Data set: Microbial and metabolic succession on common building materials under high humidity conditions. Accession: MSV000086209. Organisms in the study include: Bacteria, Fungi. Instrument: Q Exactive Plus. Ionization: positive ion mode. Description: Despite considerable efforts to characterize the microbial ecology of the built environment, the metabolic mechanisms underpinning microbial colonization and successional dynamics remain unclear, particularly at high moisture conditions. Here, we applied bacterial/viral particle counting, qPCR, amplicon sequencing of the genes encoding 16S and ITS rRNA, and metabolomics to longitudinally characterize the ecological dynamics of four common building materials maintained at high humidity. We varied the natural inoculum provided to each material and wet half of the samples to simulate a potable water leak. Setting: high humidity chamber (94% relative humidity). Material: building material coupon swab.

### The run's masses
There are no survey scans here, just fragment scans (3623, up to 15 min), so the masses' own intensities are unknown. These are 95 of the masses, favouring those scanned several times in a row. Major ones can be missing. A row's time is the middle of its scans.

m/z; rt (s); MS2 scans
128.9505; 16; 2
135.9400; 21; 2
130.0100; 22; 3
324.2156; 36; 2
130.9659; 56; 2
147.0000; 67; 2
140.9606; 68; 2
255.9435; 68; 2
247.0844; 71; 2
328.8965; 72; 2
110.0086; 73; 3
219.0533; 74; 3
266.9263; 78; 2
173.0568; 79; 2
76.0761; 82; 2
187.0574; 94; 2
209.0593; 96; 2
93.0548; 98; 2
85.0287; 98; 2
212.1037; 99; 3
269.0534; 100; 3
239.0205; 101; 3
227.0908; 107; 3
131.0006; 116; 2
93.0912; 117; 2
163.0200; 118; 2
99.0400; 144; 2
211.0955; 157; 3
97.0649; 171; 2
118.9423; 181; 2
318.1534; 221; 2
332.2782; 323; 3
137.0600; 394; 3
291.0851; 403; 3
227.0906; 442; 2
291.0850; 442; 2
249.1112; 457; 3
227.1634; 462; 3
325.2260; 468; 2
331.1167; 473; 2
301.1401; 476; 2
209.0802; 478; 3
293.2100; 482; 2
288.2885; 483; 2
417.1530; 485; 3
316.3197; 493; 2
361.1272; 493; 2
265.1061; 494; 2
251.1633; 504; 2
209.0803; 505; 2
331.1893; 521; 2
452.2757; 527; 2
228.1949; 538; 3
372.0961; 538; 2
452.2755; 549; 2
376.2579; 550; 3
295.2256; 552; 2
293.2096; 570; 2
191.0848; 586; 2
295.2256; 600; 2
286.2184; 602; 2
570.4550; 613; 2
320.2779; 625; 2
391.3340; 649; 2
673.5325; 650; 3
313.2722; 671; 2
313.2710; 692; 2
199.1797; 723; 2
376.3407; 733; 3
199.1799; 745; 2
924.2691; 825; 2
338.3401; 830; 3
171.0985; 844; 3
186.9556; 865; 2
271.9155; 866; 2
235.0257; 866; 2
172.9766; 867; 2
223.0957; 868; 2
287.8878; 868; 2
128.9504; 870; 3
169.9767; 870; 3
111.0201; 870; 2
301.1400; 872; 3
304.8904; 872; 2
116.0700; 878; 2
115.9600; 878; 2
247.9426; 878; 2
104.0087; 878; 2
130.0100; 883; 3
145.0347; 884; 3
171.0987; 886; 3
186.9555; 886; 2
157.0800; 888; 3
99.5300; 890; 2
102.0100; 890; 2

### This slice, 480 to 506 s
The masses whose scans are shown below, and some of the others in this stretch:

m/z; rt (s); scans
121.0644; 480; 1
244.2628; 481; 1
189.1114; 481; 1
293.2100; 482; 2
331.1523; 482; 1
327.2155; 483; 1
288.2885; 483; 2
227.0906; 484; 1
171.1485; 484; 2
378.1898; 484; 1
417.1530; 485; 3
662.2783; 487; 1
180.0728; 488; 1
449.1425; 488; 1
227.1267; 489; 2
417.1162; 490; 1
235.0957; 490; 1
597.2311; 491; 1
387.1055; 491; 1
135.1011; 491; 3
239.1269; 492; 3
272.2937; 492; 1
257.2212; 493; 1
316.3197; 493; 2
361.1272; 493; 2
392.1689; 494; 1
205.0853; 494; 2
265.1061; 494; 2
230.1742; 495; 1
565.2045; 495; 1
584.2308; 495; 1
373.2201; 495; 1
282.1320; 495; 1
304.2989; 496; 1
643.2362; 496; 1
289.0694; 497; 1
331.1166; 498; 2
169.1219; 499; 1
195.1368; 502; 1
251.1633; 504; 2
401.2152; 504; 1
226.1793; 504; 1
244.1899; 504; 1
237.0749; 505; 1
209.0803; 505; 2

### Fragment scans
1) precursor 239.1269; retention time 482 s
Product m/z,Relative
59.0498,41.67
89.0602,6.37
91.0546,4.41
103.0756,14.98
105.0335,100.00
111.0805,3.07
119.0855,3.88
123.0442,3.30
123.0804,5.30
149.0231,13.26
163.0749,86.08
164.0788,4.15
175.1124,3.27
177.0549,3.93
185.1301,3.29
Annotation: Likely formula C13H18O4 ([M+H]+, ion C13H19O4+).
Candidates for C13H18O4 [M+H]+, with the chance of each:
- 2-[2-(2-methoxyethoxy)ethoxy]-1-phenylethanone, COCCOCCOCC(=O)c1ccccc1, p=0.14
- 1-(2-hydroxypropoxy)propan-2-yl benzoate, CC(O)COCC(C)OC(=O)c1ccccc1, p=0.09
- other, p=0.77
Peaks:
- m/z 59.0498 C3H7O+
- m/z 89.0602 C4H9O2+
- m/z 91.0546 C7H7+
- m/z 103.0756 C5H11O2+
- m/z 105.0335 C7H5O+
- m/z 123.0804 C8H11O+
- m/z 163.0749 C10H11O2+ (loss of C3H8O2)

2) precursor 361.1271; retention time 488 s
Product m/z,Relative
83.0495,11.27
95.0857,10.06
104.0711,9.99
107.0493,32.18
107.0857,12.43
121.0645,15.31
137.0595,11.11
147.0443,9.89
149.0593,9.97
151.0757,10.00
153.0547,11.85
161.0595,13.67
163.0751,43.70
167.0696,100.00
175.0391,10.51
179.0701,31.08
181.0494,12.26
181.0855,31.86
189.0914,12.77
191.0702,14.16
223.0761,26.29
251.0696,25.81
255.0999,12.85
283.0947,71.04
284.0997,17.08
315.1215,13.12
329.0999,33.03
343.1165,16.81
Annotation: Likely formula C19H20O7 ([M+H]+, ion C19H21O7+).
Peaks:
- m/z 83.0495 C5H7O+
- m/z 95.0857 C7H11+
- m/z 107.0493 C7H7O+
- m/z 107.0857 C8H11+
- m/z 121.0645 C8H9O+
- m/z 137.0595 C8H9O2+
- m/z 147.0443 C9H7O2+
- m/z 149.0593 C9H9O2+
- m/z 151.0757 C9H11O2+
- m/z 153.0547 C8H9O3+
- m/z 161.0595 C10H9O2+
- m/z 163.0751 C10H11O2+
- m/z 167.0696 C9H11O3+
- m/z 175.0391 C10H7O3+
- m/z 179.0701 C10H11O3+
- m/z 181.0494 C9H9O4+
- m/z 181.0855 C10H13O3+
- m/z 189.0914 C12H13O2+
- m/z 191.0702 C11H11O3+
- m/z 223.0761 C15H11O2+
- m/z 251.0696 C16H11O3+
- m/z 255.0999 C16H15O3+
- m/z 283.0947 C17H15O4+ (loss of C2H6O3)
- m/z 315.1215 C18H19O5+ (loss of CH2O2)
- m/z 329.0999 C18H17O6+ (loss of CH4O)
- m/z 343.1165 C19H19O6+ (loss of H2O)

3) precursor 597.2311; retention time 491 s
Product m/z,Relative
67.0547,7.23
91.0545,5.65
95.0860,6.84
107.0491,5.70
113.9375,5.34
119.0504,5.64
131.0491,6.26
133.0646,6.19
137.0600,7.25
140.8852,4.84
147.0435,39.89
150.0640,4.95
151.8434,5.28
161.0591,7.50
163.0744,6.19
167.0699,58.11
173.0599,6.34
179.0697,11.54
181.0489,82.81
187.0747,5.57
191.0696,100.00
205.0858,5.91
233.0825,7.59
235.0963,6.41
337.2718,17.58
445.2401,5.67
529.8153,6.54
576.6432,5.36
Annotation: Likely formula C32H36O11 ([M+H]+, ion C32H37O11+). Likely class: Furanoid lignans.
Peaks:
- m/z 67.0547 C5H7+
- m/z 91.0545 C7H7+
- m/z 95.0860 C7H11+
- m/z 107.0491 C7H7O+
- m/z 131.0491 C9H7O+
- m/z 133.0646 C9H9O+
- m/z 137.0600 C8H9O2+
- m/z 147.0435 C9H7O2+
- m/z 161.0591 C10H9O2+
- m/z 163.0744 C10H11O2+
- m/z 167.0699 C9H11O3+
- m/z 173.0599 C11H9O2+
- m/z 179.0697 C10H11O3+
- m/z 181.0489 C9H9O4+
- m/z 187.0747 C12H11O2+
- m/z 191.0696 C11H11O3+
- m/z 205.0858 C12H13O3+
- m/z 235.0963 C13H15O4+

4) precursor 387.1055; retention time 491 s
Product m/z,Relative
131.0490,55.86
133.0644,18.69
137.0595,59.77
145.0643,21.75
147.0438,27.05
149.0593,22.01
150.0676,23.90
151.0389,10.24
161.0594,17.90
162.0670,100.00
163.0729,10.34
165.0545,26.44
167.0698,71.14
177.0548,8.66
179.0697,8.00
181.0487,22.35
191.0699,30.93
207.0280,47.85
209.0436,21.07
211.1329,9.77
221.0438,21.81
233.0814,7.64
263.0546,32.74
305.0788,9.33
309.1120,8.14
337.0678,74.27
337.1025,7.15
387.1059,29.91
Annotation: [M+H]+ of C20H18O8; a weak lead is Cleomiscosin B, COc1cc(C2Oc3c(c(OC)cc4ccc(=O)oc34)OC2CO)ccc1O or something close to it.
Candidates for C20H18O8 [M+H]+, with the chance of each:
- Cleomiscosin B, COc1cc(C2Oc3c(c(OC)cc4ccc(=O)oc34)OC2CO)ccc1O, p=0.36
- Cleomiscosin A, COc1cc(C2Oc3c(OC)cc4ccc(=O)oc4c3OC2CO)ccc1O, p=0.23
- COc1ccc(C2Oc3c(OC)cc4ccc(=O)oc4c3OC2CO)cc1O, p=0.06
- other, p=0.35
Peaks:
- m/z 131.0490 C9H7O+
- m/z 133.0644 C9H9O+
- m/z 137.0595 C8H9O2+
- m/z 145.0643 C10H9O+
- m/z 147.0438 C9H7O2+
- m/z 149.0593 C9H9O2+
- m/z 150.0676 C9H10O2+•
- m/z 151.0389 C8H7O3+
- m/z 161.0594 C10H9O2+
- m/z 162.0670 C10H10O2+•
- m/z 165.0545 C9H9O3+
- m/z 167.0698 C9H11O3+
- m/z 177.0548 C10H9O3+
- m/z 179.0697 C10H11O3+
- m/z 181.0487 C9H9O4+
- m/z 191.0699 C11H11O3+
- m/z 207.0280 C10H7O5+
- m/z 209.0436 C10H9O5+
- m/z 221.0438 C11H9O5+
- m/z 233.0814 C13H13O4+
- m/z 263.0546 C13H11O6+
- m/z 305.0788 C19H13O4+
- m/z 309.1120 C19H17O4+ (loss of CH2O4)
- m/z 387.1059 C20H19O8+ (precursor)

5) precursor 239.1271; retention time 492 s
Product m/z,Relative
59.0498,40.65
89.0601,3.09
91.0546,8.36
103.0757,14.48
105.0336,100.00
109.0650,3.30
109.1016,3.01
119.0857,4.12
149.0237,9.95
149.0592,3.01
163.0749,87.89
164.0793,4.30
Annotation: Likely formula C13H18O4 ([M+H]+, ion C13H19O4+).
Candidates for C13H18O4 [M+H]+, with the chance of each:
- 2-[2-(2-methoxyethoxy)ethoxy]-1-phenylethanone, COCCOCCOCC(=O)c1ccccc1, p=0.14
- 1-(2-hydroxypropoxy)propan-2-yl benzoate, CC(O)COCC(C)OC(=O)c1ccccc1, p=0.09
- other, p=0.77
Peaks:
- m/z 59.0498 C3H7O+
- m/z 91.0546 C7H7+
- m/z 103.0757 C5H11O2+
- m/z 105.0336 C7H5O+
- m/z 119.0857 C9H11+
- m/z 163.0749 C10H11O2+ (loss of C3H8O2)

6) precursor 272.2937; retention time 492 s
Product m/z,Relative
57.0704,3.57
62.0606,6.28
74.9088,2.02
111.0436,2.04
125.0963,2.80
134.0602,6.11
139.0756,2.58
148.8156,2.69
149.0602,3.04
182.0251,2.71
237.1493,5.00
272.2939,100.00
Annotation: Best ion formula, uncertain: C17H38NO+.

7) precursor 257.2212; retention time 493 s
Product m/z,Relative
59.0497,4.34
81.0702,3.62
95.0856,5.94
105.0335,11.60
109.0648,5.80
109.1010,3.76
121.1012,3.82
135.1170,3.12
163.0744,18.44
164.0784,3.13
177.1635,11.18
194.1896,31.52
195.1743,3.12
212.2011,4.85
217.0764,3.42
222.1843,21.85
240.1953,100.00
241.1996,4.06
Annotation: Likely formula C14H25NO2 ([M+NH4]+, ion C14H29N2O2+).
Peaks:
- m/z 59.0497 C3H7O+
- m/z 95.0856 C7H11+
- m/z 105.0335 C7H5O+
- m/z 109.0648 C7H9O+
- m/z 177.1635 C13H21+
- m/z 194.1896 C13H24N+ (loss of CH5NO2)
- m/z 212.2011 C13H26NO+ (loss of CH3NO)
- m/z 222.1843 C14H24NO+ (loss of H2O + NH3)
- m/z 240.1953 C14H26NO2+ (loss of NH3)

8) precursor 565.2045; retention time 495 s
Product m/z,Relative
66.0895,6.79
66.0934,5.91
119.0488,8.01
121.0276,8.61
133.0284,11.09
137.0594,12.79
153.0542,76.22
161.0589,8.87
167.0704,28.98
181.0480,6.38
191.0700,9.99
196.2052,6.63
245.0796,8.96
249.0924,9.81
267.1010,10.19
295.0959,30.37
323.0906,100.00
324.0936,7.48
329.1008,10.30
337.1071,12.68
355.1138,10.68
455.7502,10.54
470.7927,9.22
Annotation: Best ion formula, uncertain: C31H33O10+.
Peaks:
- m/z 119.0488 C8H7O+
- m/z 121.0276 C7H5O2+
- m/z 133.0284 C8H5O2+
- m/z 137.0594 C8H9O2+
- m/z 153.0542 C8H9O3+
- m/z 161.0589 C10H9O2+
- m/z 167.0704 C9H11O3+
- m/z 191.0700 C11H11O3+
- m/z 245.0796 C14H13O4+
- m/z 267.1010 C17H15O3+
- m/z 295.0959 C18H15O4+
- m/z 323.0906 C19H15O5+
- m/z 329.1008 C18H17O6+
- m/z 337.1071 C20H17O5+

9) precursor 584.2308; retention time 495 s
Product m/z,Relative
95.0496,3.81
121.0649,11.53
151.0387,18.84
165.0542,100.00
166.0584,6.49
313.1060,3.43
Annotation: Likely formula C27H34O13 ([M+NH4]+, ion C27H38NO13+). Likely class: Prenol lipids.
Candidates for C27H34O13 [M+NH4]+, with the chance of each:
- CC=C1C(OC2OC(CO)C(O)C(O)C2O)OC=C(C(=O)OC)C1CC(=O)Oc1ccc(CCOC(C)=O)cc1 (in silico), p=0.12
- other, p=0.88
Peaks:
- m/z 121.0649 C8H9O+
- m/z 151.0387 C8H7O3+
- m/z 165.0542 C9H9O3+

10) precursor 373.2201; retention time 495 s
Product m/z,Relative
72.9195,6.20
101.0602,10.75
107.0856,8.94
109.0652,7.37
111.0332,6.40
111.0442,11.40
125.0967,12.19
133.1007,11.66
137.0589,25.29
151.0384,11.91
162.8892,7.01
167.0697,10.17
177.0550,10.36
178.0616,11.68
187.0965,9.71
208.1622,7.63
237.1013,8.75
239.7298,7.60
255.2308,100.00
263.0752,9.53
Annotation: Tentative formulas, best first: C19H33O7+, score 0.73. The first would be C19H32O7 as [M+H]+. Assuming C19H33O7+: peaks explained: 255.2308 C16H31O2+, 187.0965 C9H15O4+, 177.0550 C10H9O3+, 167.0697 C9H11O3+, 151.0384 C8H7O3+, 137.0589 C8H9O2+, 133.1007 C10H13+, 125.0967 C8H13O+, 111.0442 C6H7O2+, 109.0652 C7H9O+, 107.0856 C8H11+, 101.0602 C5H9O2+.

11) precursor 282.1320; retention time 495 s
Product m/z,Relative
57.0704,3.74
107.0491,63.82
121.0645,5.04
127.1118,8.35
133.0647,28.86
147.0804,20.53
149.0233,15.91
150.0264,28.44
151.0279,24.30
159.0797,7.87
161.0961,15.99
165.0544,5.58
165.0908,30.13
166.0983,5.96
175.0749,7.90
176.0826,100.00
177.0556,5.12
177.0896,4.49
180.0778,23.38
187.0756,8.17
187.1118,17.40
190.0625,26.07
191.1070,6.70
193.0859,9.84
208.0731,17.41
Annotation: Tentative formulas, best first: C14H20NO5+, score 0.80. Assuming C14H20NO5+: assigned ions: 193.0859 C11H13O3+, 191.1070 C12H15O2+, 187.1118 C13H15O+, 187.0756 C12H11O2+, 175.0749 C11H11O2+, 165.0908 C10H13O2+, 165.0544 C9H9O3+, 161.0961 C11H13O+, 159.0797 C11H11O+, 149.0233 C8H5O3+, 147.0804 C10H11O+, 133.0647 C9H9O+, 127.1118 C8H15O+, 121.0645 C8H9O+, 107.0491 C7H7O+.

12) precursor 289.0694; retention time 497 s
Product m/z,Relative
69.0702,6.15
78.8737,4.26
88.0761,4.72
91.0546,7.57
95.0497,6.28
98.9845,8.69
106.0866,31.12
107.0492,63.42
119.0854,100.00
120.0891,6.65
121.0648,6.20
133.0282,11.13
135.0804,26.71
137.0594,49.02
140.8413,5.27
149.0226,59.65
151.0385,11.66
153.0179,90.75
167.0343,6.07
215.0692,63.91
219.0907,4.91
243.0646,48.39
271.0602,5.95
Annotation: Tentatively Dihydrokaempferol, O=C1c2c(O)cc(O)cc2OC(c2ccc(O)cc2)C1O (C15H12O6, [M+H]+).
Candidates for C15H12O6 [M+H]+, with the chance of each:
- Dihydrokaempferol, O=C1c2c(O)cc(O)cc2OC(c2ccc(O)cc2)C1O, p=0.58
- Maesopsin, O=C1c2c(O)cc(O)cc2OC1(O)Cc1ccc(O)cc1, p=0.09
- 2-hydroxy-2,3-dihydrogenistein, O=C1c2c(O)cc(O)cc2OC(O)C1c1ccc(O)cc1, p=0.07
- 2,6,7,4'-tetrahydroxyisoflavanone, O=C1c2cc(O)c(O)cc2OC(O)C1c1ccc(O)cc1, p=0.05
- other, p=0.21
Peaks:
- m/z 91.0546 C7H7+
- m/z 95.0497 C6H7O+
- m/z 107.0492 C7H7O+
- m/z 121.0648 C8H9O+
- m/z 133.0282 C8H5O2+
- m/z 137.0594 C8H9O2+
- m/z 149.0226 C8H5O3+
- m/z 151.0385 C8H7O3+
- m/z 153.0179 C7H5O4+
- m/z 167.0343 C8H7O4+
- m/z 215.0692 C13H11O3+ (loss of C2H2O3)
- m/z 243.0646 C14H11O4+ (loss of CH2O2)
- m/z 271.0602 C15H11O5+ (loss of H2O)

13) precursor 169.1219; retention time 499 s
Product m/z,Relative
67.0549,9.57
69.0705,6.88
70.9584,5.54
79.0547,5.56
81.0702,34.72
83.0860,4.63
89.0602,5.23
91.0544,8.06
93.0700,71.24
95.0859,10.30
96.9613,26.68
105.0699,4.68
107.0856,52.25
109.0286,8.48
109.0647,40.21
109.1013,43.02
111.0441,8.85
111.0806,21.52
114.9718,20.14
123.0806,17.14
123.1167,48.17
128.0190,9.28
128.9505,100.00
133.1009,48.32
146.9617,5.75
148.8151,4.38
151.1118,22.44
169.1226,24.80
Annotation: Likely formula C10H16O2 ([M+H]+, ion C10H17O2+).
Peaks:
- m/z 67.0549 C5H7+
- m/z 69.0705 C5H9+
- m/z 79.0547 C6H7+ (loss of C4H10O2)
- m/z 81.0702 C6H9+ (loss of C4H8O2)
- m/z 83.0860 C6H11+ (loss of C4H6O2)
- m/z 91.0544 C7H7+
- m/z 93.0700 C7H9+ (loss of C3H8O2)
- m/z 95.0859 C7H11+ (loss of C3H6O2)
- m/z 105.0699 C8H9+
- m/z 107.0856 C8H11+ (loss of C2H6O2)
- m/z 109.0647 C7H9O+ (loss of C3H8O)
- m/z 109.1013 C8H13+ (loss of C2H4O2)
- m/z 111.0441 C6H7O2+ (loss of C4H10)
- m/z 111.0806 C7H11O+ (loss of C3H6O)
- m/z 123.0806 C8H11O+ (loss of C2H6O)
- m/z 123.1167 C9H15+ (loss of CH2O2)
- m/z 133.1009 C10H13+ (loss of 2 H2O)
- m/z 151.1118 C10H15O+ (loss of H2O)
- m/z 169.1226 C10H17O2+ (precursor)

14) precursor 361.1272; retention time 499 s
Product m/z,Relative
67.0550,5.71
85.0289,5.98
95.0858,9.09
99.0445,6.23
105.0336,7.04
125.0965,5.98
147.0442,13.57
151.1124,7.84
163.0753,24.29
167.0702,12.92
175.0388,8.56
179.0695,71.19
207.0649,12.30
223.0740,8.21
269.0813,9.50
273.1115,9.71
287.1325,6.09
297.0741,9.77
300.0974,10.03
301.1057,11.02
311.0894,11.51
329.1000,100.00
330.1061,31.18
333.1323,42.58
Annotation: Likely formula C19H20O7 ([M+H]+, ion C19H21O7+).
Peaks:
- m/z 67.0550 C5H7+
- m/z 85.0289 C4H5O2+
- m/z 95.0858 C7H11+
- m/z 99.0445 C5H7O2+
- m/z 105.0336 C7H5O+
- m/z 125.0965 C8H13O+
- m/z 147.0442 C9H7O2+
- m/z 151.1124 C10H15O+
- m/z 163.0753 C10H11O2+
- m/z 167.0702 C9H11O3+
- m/z 175.0388 C10H7O3+
- m/z 179.0695 C10H11O3+
- m/z 207.0649 C11H11O4+
- m/z 223.0740 C15H11O2+
- m/z 269.0813 C16H13O4+ (loss of C3H8O3)
- m/z 273.1115 C16H17O4+ (loss of C3H4O3)
- m/z 297.0741 C17H13O5+
- m/z 300.0974 C17H16O5+•
- m/z 301.1057 C17H17O5+ (loss of C2H4O2)
- m/z 311.0894 C18H15O5+
- m/z 329.1000 C18H17O6+ (loss of CH4O)
- m/z 333.1323 C18H21O6+ (loss of CO)

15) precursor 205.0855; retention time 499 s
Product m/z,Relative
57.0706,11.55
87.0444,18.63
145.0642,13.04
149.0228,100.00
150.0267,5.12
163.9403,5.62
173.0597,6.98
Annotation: Composition C12H13O3+; not identified further.
Peaks:
- m/z 57.0706 C4H9+
- m/z 87.0444 C4H7O2+
- m/z 145.0642 C10H9O+ (loss of C2H4O2)
- m/z 149.0228 C8H5O3+ (loss of C4H8)
- m/z 173.0597 C11H9O2+ (loss of CH4O)

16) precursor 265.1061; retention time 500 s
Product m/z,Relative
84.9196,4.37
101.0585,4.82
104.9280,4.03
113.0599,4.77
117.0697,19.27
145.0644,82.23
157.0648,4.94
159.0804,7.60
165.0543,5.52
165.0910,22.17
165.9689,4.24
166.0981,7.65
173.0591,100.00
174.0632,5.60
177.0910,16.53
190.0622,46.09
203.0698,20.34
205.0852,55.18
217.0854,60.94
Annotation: Composition C14H17O5+; not identified further.
Peaks:
- m/z 113.0599 C6H9O2+
- m/z 117.0697 C9H9+
- m/z 145.0644 C10H9O+
- m/z 157.0648 C11H9O+
- m/z 159.0804 C11H11O+
- m/z 165.0543 C9H9O3+
- m/z 165.0910 C10H13O2+
- m/z 173.0591 C11H9O2+ (loss of C3H8O3)
- m/z 177.0910 C11H13O2+ (loss of C3H4O3)
- m/z 190.0622 C11H10O3+•
- m/z 203.0698 C12H11O3+ (loss of C2H6O2)
- m/z 205.0852 C12H13O3+ (loss of C2H4O2)
- m/z 217.0854 C13H13O3+ (loss of CH4O2)

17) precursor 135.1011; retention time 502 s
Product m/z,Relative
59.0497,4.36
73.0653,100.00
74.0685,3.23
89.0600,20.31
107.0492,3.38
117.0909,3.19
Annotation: [M+H]+ of C6H14O3, probably 2-(2-Ethoxyethoxy)ethanol, CCOCCOCCO. Likely class: Organooxygen compounds.
Candidates for C6H14O3 [M+H]+, with the chance of each:
- 2-(2-Ethoxyethoxy)ethanol, CCOCCOCCO, p=0.80
- other, p=0.20
Peaks:
- m/z 59.0497 C3H7O+ (loss of C3H8O2)
- m/z 73.0653 C4H9O+ from *CCOCC
- m/z 89.0600 C4H9O2+ (loss of C2H6O)

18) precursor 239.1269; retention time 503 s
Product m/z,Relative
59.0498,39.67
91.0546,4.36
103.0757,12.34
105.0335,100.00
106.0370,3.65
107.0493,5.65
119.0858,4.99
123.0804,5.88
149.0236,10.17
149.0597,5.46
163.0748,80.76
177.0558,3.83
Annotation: Likely formula C13H18O4 ([M+H]+, ion C13H19O4+).
Candidates for C13H18O4 [M+H]+, with the chance of each:
- 2-[2-(2-methoxyethoxy)ethoxy]-1-phenylethanone, COCCOCCOCC(=O)c1ccccc1, p=0.14
- 1-(2-hydroxypropoxy)propan-2-yl benzoate, CC(O)COCC(C)OC(=O)c1ccccc1, p=0.09
- other, p=0.77
Peaks:
- m/z 59.0498 C3H7O+
- m/z 91.0546 C7H7+
- m/z 103.0757 C5H11O2+
- m/z 105.0335 C7H5O+
- m/z 107.0493 C7H7O+
- m/z 119.0858 C9H11+
- m/z 123.0804 C8H11O+
- m/z 149.0597 C9H9O2+ (loss of C4H10O2)
- m/z 163.0748 C10H11O2+ (loss of C3H8O2)

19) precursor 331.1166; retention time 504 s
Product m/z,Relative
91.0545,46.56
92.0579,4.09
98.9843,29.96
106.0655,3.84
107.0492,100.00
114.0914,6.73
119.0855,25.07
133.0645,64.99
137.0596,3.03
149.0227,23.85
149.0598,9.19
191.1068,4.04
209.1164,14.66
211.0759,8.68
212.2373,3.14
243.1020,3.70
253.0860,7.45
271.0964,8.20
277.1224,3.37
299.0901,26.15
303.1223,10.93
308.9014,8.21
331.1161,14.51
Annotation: Likely formula C18H18O6 ([M+H]+, ion C18H19O6+).
Peaks:
- m/z 91.0545 C7H7+
- m/z 107.0492 C7H7O+
- m/z 119.0855 C9H11+
- m/z 133.0645 C9H9O+
- m/z 149.0227 C8H5O3+
- m/z 149.0598 C9H9O2+
- m/z 191.1068 C12H15O2+
- m/z 211.0759 C14H11O2+
- m/z 253.0860 C16H13O3+ (loss of C2H6O3)
- m/z 271.0964 C16H15O4+ (loss of C2H4O2)
- m/z 299.0901 C17H15O5+ (loss of CH4O)
- m/z 303.1223 C17H19O5+ (loss of CO)
- m/z 331.1161 C18H19O6+ (precursor)

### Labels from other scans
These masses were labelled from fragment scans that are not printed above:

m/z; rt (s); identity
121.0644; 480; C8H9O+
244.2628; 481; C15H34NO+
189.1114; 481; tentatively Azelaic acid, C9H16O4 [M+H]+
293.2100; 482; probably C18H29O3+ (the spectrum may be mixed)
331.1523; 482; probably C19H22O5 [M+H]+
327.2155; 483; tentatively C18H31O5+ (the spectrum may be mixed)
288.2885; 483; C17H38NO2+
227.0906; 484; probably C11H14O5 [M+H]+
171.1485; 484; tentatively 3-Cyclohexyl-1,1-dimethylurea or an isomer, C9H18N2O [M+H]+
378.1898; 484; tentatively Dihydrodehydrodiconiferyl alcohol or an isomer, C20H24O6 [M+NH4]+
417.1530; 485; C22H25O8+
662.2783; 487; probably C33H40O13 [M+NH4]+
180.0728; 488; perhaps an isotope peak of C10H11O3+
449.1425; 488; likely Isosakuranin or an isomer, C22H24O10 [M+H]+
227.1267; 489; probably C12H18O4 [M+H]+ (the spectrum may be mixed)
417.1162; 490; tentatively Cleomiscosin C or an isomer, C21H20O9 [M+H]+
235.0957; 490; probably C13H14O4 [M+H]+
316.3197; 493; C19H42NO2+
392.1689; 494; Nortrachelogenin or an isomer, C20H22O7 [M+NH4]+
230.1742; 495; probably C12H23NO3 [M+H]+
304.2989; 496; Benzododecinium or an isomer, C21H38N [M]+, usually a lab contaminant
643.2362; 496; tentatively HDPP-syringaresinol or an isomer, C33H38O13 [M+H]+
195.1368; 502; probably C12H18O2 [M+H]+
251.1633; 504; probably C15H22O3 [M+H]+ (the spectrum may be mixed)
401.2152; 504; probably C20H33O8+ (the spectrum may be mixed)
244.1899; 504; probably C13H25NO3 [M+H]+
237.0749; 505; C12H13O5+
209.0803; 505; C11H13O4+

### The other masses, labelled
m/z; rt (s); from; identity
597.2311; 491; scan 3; probably C32H36O11 [M+H]+
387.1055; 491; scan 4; tentatively Cleomiscosin B or an isomer, C20H18O8 [M+H]+
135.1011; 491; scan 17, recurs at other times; likely 2-(2-Ethoxyethoxy)ethanol, C6H14O3 [M+H]+, usually a lab contaminant (perhaps background, or a peak's tail)
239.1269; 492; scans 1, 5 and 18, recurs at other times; probably C13H18O4 [M+H]+ (perhaps background, or a peak's tail)
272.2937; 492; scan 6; tentatively C17H38NO+
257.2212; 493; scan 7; probably C14H25NO2 [M+NH4]+
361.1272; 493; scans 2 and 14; probably C19H20O7 [M+H]+
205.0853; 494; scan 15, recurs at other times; C12H13O3+ (perhaps background, or a peak's tail)
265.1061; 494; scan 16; C14H17O5+
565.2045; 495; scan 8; tentatively C31H33O10+
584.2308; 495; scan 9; probably C27H34O13 [M+NH4]+
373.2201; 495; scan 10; unassigned
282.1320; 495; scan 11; unassigned
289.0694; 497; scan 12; tentatively Dihydrokaempferol, C15H12O6 [M+H]+
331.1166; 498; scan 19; probably C18H18O6 [M+H]+
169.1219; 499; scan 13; probably C10H16O2 [M+H]+
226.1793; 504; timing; probably [M+H-H2O]+ of the molecule that gives 244.1899 (C13H25NO3)

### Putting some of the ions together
- At 504 s, 2 masses probably come from one molecule, C13H25NO3: 244.1899 [M+H]+ and 226.1793 [M+H-H2O]+.